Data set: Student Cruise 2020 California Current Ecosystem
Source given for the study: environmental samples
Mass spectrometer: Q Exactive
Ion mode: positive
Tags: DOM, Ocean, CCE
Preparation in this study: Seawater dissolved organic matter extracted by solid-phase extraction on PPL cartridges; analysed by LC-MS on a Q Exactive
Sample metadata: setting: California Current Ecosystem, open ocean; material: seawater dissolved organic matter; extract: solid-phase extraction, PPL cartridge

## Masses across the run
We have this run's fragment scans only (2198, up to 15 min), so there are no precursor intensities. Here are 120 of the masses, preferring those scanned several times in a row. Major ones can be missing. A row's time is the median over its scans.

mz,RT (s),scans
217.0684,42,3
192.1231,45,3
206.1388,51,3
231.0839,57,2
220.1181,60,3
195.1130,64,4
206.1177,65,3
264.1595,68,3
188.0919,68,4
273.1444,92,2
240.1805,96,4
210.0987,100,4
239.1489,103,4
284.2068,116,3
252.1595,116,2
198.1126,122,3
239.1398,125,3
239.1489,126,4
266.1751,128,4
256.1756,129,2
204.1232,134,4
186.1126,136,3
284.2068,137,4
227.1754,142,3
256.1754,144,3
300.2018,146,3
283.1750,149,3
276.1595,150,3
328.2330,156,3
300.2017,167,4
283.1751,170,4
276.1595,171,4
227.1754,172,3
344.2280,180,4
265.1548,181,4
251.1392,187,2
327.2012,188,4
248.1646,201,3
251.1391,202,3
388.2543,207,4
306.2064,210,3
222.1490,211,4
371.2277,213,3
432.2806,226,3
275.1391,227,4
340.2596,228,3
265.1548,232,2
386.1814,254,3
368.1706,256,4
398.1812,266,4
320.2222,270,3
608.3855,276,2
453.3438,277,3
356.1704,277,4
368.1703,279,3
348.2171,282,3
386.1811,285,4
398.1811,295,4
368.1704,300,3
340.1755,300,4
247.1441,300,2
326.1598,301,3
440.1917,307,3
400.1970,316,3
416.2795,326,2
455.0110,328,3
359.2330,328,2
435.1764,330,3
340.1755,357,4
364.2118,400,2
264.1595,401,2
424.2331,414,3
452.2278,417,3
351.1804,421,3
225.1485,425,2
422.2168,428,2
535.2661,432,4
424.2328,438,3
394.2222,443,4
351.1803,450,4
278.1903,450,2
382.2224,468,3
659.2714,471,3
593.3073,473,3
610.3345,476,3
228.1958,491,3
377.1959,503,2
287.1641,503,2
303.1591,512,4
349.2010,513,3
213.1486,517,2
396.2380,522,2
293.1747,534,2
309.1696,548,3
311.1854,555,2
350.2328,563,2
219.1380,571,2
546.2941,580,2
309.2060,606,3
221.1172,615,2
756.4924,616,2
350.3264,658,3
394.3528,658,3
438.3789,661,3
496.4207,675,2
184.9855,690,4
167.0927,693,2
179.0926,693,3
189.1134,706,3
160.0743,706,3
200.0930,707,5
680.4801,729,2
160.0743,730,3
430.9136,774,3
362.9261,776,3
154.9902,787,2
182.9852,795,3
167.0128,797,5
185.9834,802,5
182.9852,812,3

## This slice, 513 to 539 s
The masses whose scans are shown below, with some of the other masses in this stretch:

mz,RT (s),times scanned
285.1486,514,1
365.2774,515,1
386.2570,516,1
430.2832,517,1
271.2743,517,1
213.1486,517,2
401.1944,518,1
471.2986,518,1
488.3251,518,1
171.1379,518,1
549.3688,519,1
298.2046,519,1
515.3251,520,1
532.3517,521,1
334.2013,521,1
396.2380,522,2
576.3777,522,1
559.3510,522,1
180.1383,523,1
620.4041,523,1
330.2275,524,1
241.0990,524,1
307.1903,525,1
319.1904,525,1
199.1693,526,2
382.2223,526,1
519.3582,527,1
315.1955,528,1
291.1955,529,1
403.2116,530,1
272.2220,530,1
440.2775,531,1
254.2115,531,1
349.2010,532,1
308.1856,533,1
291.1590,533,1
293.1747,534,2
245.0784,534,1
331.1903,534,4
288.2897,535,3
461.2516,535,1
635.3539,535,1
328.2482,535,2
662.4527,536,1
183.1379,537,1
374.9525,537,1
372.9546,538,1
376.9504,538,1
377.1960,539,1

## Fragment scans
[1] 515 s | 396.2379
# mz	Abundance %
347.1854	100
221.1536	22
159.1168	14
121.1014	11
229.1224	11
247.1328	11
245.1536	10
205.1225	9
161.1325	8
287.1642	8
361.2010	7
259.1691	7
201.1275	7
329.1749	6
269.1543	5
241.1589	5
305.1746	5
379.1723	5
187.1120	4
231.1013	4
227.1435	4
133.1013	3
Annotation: C21H34NO6+; most likely C21H30O6 as [M+NH4]+. No structure assigned.
Peak formulas, by exact mass: 159.1168 C12H15+; 161.1325 C12H17+; 201.1275 C14H17O+; 205.1225 C13H17O2+; 221.1536 C14H21O2+; 245.1536 C16H21O2+; 247.1328 C15H19O3+; 269.1543 C18H21O2+; 287.1642 C18H23O3+; 329.1749 C20H25O4+; 347.1854 C20H27O5+; 361.2010 C21H29O5+

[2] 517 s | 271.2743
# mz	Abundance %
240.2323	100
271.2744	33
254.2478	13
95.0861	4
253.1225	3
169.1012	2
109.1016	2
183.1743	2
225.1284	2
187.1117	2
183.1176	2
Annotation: [M+H]+ of C16H34N2O; a weak lead is N-[3-(methylamino)propyl]dodecanamide, CCCCCCCCCCCC(=O)NCCCNC or something close to it.
Peak formulas, by exact mass: 240.2323 C15H30NO+; 254.2478 C16H32NO+; 271.2744 C16H35N2O+ precursor

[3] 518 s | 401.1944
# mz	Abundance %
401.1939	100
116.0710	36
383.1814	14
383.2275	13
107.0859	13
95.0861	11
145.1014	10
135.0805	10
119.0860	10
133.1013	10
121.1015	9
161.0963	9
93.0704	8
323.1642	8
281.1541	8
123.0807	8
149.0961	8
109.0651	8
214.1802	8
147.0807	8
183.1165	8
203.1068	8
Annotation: Elutes with scan 1, and the two masses fit one molecule, C21H30O6, as [M+NH4]+ there and [M+Na]+ here. Going by this scan only: Low-mass fragments fit 149.0961 C10H13O+, 135.0805 C9H11O+, 123.0807 C8H11O+, 119.0860 C9H11+, 116.0710 C5H10NO2+, 109.0651 C7H9O+, 107.0859 C8H11+, 95.0861 C7H11+, 93.0704 C7H9+. No formula scored well. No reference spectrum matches.

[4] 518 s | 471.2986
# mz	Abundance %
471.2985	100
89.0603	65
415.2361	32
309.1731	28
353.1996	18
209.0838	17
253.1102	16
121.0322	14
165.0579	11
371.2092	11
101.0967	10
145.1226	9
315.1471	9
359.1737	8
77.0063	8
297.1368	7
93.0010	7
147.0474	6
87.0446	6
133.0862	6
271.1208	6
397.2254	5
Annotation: Low-mass fragments fit 145.1226 C8H17O2+, 101.0967 C6H13O+, 89.0603 C4H9O2+, 87.0446 C4H7O2+. Commonly read as 89.0603 (polyethylene glycol unit), though other structures fit. No formula scored well. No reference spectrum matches.

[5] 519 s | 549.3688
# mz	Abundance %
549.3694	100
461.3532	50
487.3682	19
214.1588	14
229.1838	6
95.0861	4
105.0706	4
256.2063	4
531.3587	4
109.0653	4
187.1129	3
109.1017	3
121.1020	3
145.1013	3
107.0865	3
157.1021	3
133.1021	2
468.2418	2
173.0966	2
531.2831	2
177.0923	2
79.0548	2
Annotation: Formula candidates: C34H49N2O4+, score 0.83. If C34H49N2O4+: fragments: 531.3587 C34H47N2O3+, 461.3532 C31H45N2O+, 256.2063 C18H26N+, 214.1588 C15H20N+, 187.1129 C13H15O+, 177.0923 C11H13O2+, 173.0966 C12H13O+, 157.1021 C12H13+, 109.1017 C8H13+, 109.0653 C7H9O+, 107.0865 C8H11+, 105.0706 C8H9+, 95.0861 C7H11+, 79.0548 C6H7+. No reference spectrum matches.

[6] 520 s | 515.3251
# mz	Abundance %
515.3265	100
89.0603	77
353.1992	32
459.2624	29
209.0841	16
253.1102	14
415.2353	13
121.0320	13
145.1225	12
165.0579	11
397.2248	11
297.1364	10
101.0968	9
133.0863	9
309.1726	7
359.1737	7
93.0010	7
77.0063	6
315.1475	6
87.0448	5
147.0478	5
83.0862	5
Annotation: Ion formula probably C24H51O9S+.
Peak formulas, by exact mass: 77.0063 C2H5OS+; 83.0862 C6H11+; 87.0448 C4H7O2+; 89.0603 C4H9O2+; 93.0010 C2H5O2S+; 101.0968 C6H13O+; 121.0320 C4H9O2S+; 145.1225 C8H17O2+; 147.0478 C6H11O2S+; 165.0579 C6H13O3S+; 209.0841 C8H17O4S+; 315.1475 C12H27O7S+; 353.1992 C16H33O6S+; 359.1737 C14H31O8S+; 459.2624 C20H43O9S+; 515.3265 C24H51O9S+ precursor

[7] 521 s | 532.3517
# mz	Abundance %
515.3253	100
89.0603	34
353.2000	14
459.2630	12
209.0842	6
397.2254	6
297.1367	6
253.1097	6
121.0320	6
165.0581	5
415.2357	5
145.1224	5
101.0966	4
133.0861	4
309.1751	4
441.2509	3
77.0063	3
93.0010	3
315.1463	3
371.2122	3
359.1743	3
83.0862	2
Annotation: Ion formula probably C24H54NO9S+.
Peak formulas, by exact mass: 89.0603 C4H9O2+; 101.0966 C6H13O+; 121.0320 C4H9O2S+; 145.1224 C8H17O2+; 165.0581 C6H13O3S+; 459.2630 C20H43O9S+; 515.3253 C24H51O9S+

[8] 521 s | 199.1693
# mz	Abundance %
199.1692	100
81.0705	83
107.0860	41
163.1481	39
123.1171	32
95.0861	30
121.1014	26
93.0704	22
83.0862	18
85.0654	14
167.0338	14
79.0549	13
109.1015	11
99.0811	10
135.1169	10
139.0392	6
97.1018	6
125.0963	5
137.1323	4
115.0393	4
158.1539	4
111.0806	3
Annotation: Ion formula C12H23O2+; adduct and structure open.
Peak formulas, by exact mass: 79.0549 C6H7+; 81.0705 C6H9+; 83.0862 C6H11+; 85.0654 C5H9O+; 93.0704 C7H9+; 95.0861 C7H11+; 97.1018 C7H13+; 99.0811 C6H11O+; 107.0860 C8H11+; 109.1015 C8H13+; 123.1171 C9H15+; 125.0963 C8H13O+; 135.1169 C10H15+; 137.1323 C10H17+; 163.1481 C12H19+; 199.1692 C12H23O2+ precursor

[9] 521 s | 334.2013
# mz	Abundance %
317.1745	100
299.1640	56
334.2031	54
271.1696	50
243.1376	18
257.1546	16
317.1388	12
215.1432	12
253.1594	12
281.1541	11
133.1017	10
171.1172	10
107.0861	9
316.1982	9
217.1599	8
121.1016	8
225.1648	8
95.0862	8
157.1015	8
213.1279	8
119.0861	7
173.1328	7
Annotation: C19H28NO4+; most likely C19H24O4 as [M+NH4]+. No structure assigned.

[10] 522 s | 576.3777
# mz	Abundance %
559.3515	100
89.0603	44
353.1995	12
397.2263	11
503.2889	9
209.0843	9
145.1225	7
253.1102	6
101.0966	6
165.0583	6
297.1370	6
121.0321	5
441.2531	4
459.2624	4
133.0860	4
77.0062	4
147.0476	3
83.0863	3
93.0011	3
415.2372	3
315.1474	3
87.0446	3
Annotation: C26H58NO10S+; most likely C26H54O10S as [M+NH4]+. No structure assigned.
Peak formulas, by exact mass: 89.0603 C4H9O2+; 101.0966 C6H13O+; 121.0321 C4H9O2S+; 145.1225 C8H17O2+; 165.0583 C6H13O3S+; 459.2624 C20H43O9S+; 503.2889 C22H47O10S+; 559.3515 C26H55O10S+

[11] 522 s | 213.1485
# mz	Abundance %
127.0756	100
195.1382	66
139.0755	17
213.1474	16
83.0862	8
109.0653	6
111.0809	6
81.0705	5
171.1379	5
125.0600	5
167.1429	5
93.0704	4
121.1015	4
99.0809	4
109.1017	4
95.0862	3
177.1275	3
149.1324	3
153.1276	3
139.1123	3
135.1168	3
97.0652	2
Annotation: Ion formula C12H21O3+; adduct and structure open.
Peak formulas, by exact mass: 81.0705 C6H9+; 83.0862 C6H11+; 93.0704 C7H9+; 109.0653 C7H9O+; 111.0809 C7H11O+; 125.0600 C7H9O2+; 127.0756 C7H11O2+; 139.0755 C8H11O2+; 167.1429 C11H19O+; 171.1379 C10H19O2+; 195.1382 C12H19O2+; 213.1474 C12H21O3+ precursor

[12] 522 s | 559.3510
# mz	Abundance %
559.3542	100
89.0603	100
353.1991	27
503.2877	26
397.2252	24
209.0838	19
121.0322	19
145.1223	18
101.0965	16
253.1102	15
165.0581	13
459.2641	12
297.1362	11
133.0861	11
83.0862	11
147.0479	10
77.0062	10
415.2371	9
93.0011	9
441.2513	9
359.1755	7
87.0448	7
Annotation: Comes out with scan 10, and together they fit one molecule, C26H54O10S, as [M+NH4]+ there and [M+H]+ here. The ion is then C26H55O10S+.
Peak formulas, by exact mass: 77.0062 C2H5OS+; 83.0862 C6H11+; 87.0448 C4H7O2+; 89.0603 C4H9O2+; 93.0011 C2H5O2S+; 101.0965 C6H13O+; 121.0322 C4H9O2S+; 145.1223 C8H17O2+; 147.0479 C6H11O2S+; 165.0581 C6H13O3S+; 359.1755 C14H31O8S+; 415.2371 C18H39O8S+; 459.2641 C20H43O9S+; 559.3542 C26H55O10S+ precursor

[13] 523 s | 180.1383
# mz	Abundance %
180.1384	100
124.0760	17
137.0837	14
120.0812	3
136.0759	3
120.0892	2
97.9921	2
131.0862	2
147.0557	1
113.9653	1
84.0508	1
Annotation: Ion formula C11H18NO+; adduct and structure open.
Peak formulas, by exact mass: 120.0812 C8H10N+; 124.0760 C7H10NO+; 131.0862 C10H11+; 136.0759 C8H10NO+; 137.0837 C8H11NO+•; 180.1384 C11H18NO+ precursor

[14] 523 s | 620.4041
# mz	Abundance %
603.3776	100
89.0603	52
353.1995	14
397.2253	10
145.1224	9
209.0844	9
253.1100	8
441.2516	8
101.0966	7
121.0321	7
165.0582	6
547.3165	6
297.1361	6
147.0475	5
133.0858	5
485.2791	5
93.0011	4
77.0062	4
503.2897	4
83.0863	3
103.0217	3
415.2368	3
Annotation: Ion formula probably C28H62NO11S+. The call may need more than this one scan.
Candidates for C28H58O11S [M+NH4]+, with the chance of each: 0.38 CCCCCCCCCCCCCCOCCOCCOCCOCCOCCOCCOCCOS(=O)(=O)O; 0.62 not listed
Peak formulas, by exact mass: 77.0062 C2H5OS+; 89.0603 C4H9O2+; 93.0011 C2H5O2S+; 101.0966 C6H13O+; 121.0321 C4H9O2S+; 145.1224 C8H17O2+; 147.0475 C6H11O2S+; 165.0582 C6H13O3S+; 209.0844 C8H17O4S+; 547.3165 C24H51O11S+; 603.3776 C28H59O11S+

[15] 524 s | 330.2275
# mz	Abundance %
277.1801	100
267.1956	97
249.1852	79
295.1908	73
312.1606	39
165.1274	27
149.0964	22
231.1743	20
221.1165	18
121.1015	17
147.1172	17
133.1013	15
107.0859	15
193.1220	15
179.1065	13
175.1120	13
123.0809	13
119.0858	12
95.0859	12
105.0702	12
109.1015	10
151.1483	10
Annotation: C17H32NO5+; most likely C17H28O5 as [M+NH4]+. No structure assigned.
Peak formulas, by exact mass: 95.0859 C7H11+; 105.0702 C8H9+; 107.0859 C8H11+; 109.1015 C8H13+; 119.0858 C9H11+; 123.0809 C8H11O+; 147.1172 C11H15+; 149.0964 C10H13O+; 151.1483 C11H19+; 165.1274 C11H17O+; 175.1120 C12H15O+; 179.1065 C11H15O2+; 231.1743 C16H23O+; 249.1852 C16H25O2+; 267.1956 C16H27O3+; 277.1801 C17H25O3+; 295.1908 C17H27O4+

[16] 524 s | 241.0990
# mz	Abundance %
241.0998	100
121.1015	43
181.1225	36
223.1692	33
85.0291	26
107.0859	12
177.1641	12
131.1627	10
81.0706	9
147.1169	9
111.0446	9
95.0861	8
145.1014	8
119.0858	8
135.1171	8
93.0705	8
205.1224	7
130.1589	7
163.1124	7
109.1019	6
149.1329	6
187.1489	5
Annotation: Mass differences fit HCl to 205.1224. Low-mass fragments fit 163.1124 C11H15O+, 149.1329 C11H17+, 147.1169 C11H15+, 135.1171 C10H15+, 119.0858 C9H11+, 111.0446 C6H7O2+, 109.1019 C8H13+, 107.0859 C8H11+, 95.0861 C7H11+, 93.0705 C7H9+, 85.0291 C4H5O2+, 81.0706 C6H9+. No formula scored well. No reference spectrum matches.

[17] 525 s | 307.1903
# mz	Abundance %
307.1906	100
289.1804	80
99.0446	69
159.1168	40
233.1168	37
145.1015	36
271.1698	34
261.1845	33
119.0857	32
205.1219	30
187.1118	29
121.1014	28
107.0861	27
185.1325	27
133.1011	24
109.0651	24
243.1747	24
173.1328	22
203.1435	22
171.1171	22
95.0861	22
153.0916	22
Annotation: Level 3: related to the [M+H]+ ion of parthenolide, C=C1C(=O)OC2C1CCC(C)=CCCC1(C)OC21, with +C3H6O (+58.0419 Da). Ion C18H27O4+, neutral C18H26O4. The scaffold is a hypothesis.
Peak formulas, by exact mass: 95.0861 C7H11+; 107.0861 C8H11+; 109.0651 C7H9O+; 119.0857 C9H11+; 159.1168 C12H15+; 171.1171 C13H15+; 185.1325 C14H17+; 187.1118 C13H15O+; 203.1435 C14H19O+; 243.1747 C17H23O+; 271.1698 C18H23O2+; 289.1804 C18H25O3+; 307.1906 C18H27O4+ precursor

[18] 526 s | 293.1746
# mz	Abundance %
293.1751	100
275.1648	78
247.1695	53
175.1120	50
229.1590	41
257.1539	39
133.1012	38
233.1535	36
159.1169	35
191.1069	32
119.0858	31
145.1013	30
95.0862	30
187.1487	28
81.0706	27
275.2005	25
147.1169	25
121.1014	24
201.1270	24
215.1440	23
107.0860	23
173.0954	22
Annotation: Ion formula C17H25O4+; adduct and structure open.
Peak formulas, by exact mass: 81.0706 C6H9+; 95.0862 C7H11+; 107.0860 C8H11+; 119.0858 C9H11+; 147.1169 C11H15+; 159.1169 C12H15+; 175.1120 C12H15O+; 187.1487 C14H19+; 191.1069 C12H15O2+; 215.1440 C15H19O+; 229.1590 C16H21O+; 233.1535 C15H21O2+; 247.1695 C16H23O2+; 257.1539 C17H21O2+; 275.1648 C17H23O3+; 293.1751 C17H25O4+ precursor

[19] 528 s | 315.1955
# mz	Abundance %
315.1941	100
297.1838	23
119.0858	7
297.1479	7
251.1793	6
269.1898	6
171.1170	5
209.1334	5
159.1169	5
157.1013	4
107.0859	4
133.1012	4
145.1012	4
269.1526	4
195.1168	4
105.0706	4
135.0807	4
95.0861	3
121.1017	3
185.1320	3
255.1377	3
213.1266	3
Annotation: Mass differences fit CH2O2 to 269.1898, CH2O2 + H2O to 251.1793. Low-mass fragments fit 171.1170 C13H15+, 159.1169 C12H15+, 157.1013 C12H13+, 135.0807 C9H11O+, 119.0858 C9H11+, 107.0859 C8H11+, 105.0706 C8H9+, 95.0861 C7H11+. No formula scored well. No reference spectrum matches.

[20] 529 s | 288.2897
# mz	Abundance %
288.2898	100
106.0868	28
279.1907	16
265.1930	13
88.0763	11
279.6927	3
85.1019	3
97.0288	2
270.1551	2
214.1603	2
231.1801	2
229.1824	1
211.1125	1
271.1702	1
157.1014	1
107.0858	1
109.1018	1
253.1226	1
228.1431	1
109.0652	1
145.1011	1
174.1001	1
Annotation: Ion formula C17H38NO2+; adduct and structure open.
Peak formulas, by exact mass: 85.1019 C6H13+; 88.0763 C4H10NO+; 106.0868 C4H12NO2+; 288.2898 C17H38NO2+ precursor

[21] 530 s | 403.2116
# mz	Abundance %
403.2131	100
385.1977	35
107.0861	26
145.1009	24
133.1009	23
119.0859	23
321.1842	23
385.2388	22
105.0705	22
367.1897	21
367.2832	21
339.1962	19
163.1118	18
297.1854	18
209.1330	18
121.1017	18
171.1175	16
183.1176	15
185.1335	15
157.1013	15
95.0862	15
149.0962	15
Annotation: C23H31O6+; most likely C23H30O6 as [M+H]+. No structure assigned.
Peak formulas, by exact mass: 95.0862 C7H11+; 105.0705 C8H9+; 107.0861 C8H11+; 119.0859 C9H11+; 149.0962 C10H13O+; 157.1013 C12H13+; 163.1118 C11H15O+; 171.1175 C13H15+; 183.1176 C14H15+; 185.1335 C14H17+; 209.1330 C16H17+; 297.1854 C20H25O2+; 339.1962 C22H27O3+; 403.2131 C23H31O6+ precursor

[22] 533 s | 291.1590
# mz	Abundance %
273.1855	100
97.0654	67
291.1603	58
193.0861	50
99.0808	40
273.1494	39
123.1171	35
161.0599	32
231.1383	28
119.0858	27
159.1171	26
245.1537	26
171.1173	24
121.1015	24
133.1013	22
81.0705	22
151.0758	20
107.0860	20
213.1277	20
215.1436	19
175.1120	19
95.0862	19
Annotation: Ion formula C17H23O4+; adduct and structure open.
Peak formulas, by exact mass: 81.0705 C6H9+; 95.0862 C7H11+; 97.0654 C6H9O+; 99.0808 C6H11O+; 107.0860 C8H11+; 119.0858 C9H11+; 123.1171 C9H15+; 151.0758 C9H11O2+; 159.1171 C12H15+; 161.0599 C10H9O2+; 171.1173 C13H15+; 175.1120 C12H15O+; 193.0861 C11H13O3+; 213.1277 C15H17O+; 215.1436 C15H19O+; 231.1383 C15H19O2+; 245.1537 C16H21O2+; 273.1494 C17H21O3+; 291.1603 C17H23O4+ precursor

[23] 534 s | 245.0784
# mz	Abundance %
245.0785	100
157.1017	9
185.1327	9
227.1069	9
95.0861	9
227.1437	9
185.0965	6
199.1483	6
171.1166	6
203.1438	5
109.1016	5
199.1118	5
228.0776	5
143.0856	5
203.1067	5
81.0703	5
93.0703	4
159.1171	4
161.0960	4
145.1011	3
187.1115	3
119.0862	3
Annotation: Ion formula probably C12H14NaO4+.

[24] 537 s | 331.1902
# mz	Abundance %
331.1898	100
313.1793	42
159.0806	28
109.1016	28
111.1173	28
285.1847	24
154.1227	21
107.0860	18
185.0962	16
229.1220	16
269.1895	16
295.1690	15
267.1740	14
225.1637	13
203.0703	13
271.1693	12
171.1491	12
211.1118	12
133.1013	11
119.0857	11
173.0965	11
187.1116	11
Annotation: Ion formula C20H27O4+; adduct and structure open.
Peak formulas, by exact mass: 107.0860 C8H11+; 109.1016 C8H13+; 111.1173 C8H15+; 119.0857 C9H11+; 159.0806 C11H11O+; 173.0965 C12H13O+; 185.0962 C13H13O+; 187.1116 C13H15O+; 203.0703 C12H11O3+; 211.1118 C15H15O+; 225.1637 C17H21+; 271.1693 C18H23O2+; 331.1898 C20H27O4+ precursor

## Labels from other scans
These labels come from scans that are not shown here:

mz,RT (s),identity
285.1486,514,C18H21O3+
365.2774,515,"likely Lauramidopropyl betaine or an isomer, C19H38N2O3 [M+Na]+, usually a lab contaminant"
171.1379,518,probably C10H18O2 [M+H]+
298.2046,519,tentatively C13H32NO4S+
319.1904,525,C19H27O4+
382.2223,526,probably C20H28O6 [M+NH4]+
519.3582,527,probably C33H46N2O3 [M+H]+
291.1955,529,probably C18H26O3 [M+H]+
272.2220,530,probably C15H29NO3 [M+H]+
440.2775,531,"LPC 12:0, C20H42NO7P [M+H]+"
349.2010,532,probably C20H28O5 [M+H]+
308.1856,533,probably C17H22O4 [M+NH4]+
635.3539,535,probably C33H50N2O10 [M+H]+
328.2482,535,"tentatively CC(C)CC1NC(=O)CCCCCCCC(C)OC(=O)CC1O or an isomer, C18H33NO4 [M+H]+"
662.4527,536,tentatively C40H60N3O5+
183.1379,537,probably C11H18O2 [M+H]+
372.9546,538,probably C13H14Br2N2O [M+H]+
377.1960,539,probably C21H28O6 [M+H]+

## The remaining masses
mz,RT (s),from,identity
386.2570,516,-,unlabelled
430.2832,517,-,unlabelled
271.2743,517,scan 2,"tentatively N-[3-(methylamino)propyl]dodecanamide or an isomer, C16H34N2O [M+H]+, usually a lab contaminant"
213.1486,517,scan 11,C12H21O3+
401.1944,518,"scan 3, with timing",probably [M+Na]+ of the molecule that gives 396.2380 (C21H30O6)
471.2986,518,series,"likely a PEG-type polymer or detergent, in a series with steps of C2H4O"
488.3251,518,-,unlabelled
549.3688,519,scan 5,unlabelled
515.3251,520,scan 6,"tentatively C24H51O9S+, in a PEG-type series, so probably a contaminant"
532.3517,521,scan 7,tentatively C24H54NO9S+
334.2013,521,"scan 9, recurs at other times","probably C19H24O4 [M+NH4]+ (perhaps background, or a peak's tail)"
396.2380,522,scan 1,probably C21H30O6 [M+NH4]+
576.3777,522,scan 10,probably C26H54O10S [M+NH4]+
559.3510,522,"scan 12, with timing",probably [M+H]+ of the molecule that gives 576.3777 (C26H54O10S)
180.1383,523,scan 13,C11H18NO+
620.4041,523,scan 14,tentatively C28H62NO11S+
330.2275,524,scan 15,probably C17H28O5 [M+NH4]+
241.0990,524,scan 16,unlabelled
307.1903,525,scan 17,probably C18H26O4 [M+H]+
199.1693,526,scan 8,C12H23O2+
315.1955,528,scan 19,unlabelled
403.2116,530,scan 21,probably C23H30O6 [M+H]+
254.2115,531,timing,probably [M+H-H2O]+ of the molecule that gives 272.2220 (C15H29NO3)
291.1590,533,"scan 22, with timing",probably [M+H]+ of the molecule that gives 308.1856 (C17H22O4)
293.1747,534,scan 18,C17H25O4+
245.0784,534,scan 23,tentatively C12H14NaO4+
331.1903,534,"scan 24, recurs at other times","C20H27O4+ (perhaps background, or a peak's tail)"
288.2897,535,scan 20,C17H38NO2+
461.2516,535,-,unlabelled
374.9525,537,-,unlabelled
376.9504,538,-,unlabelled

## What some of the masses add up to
- At 522 s, 2 masses probably come from one molecule, C21H30O6: 396.2380 [M+NH4]+ and 401.1944 [M+Na]+.
- At 522 s, 2 masses probably come from one molecule, C26H54O10S: 576.3777 [M+NH4]+ and 559.3510 [M+H]+.
- At 530 s, 2 masses probably come from one molecule, C15H29NO3: 272.2220 [M+H]+ and 254.2115 [M+H-H2O]+.
- At 533 s, 2 masses probably come from one molecule, C17H22O4: 308.1856 [M+NH4]+ and 291.1590 [M+H]+.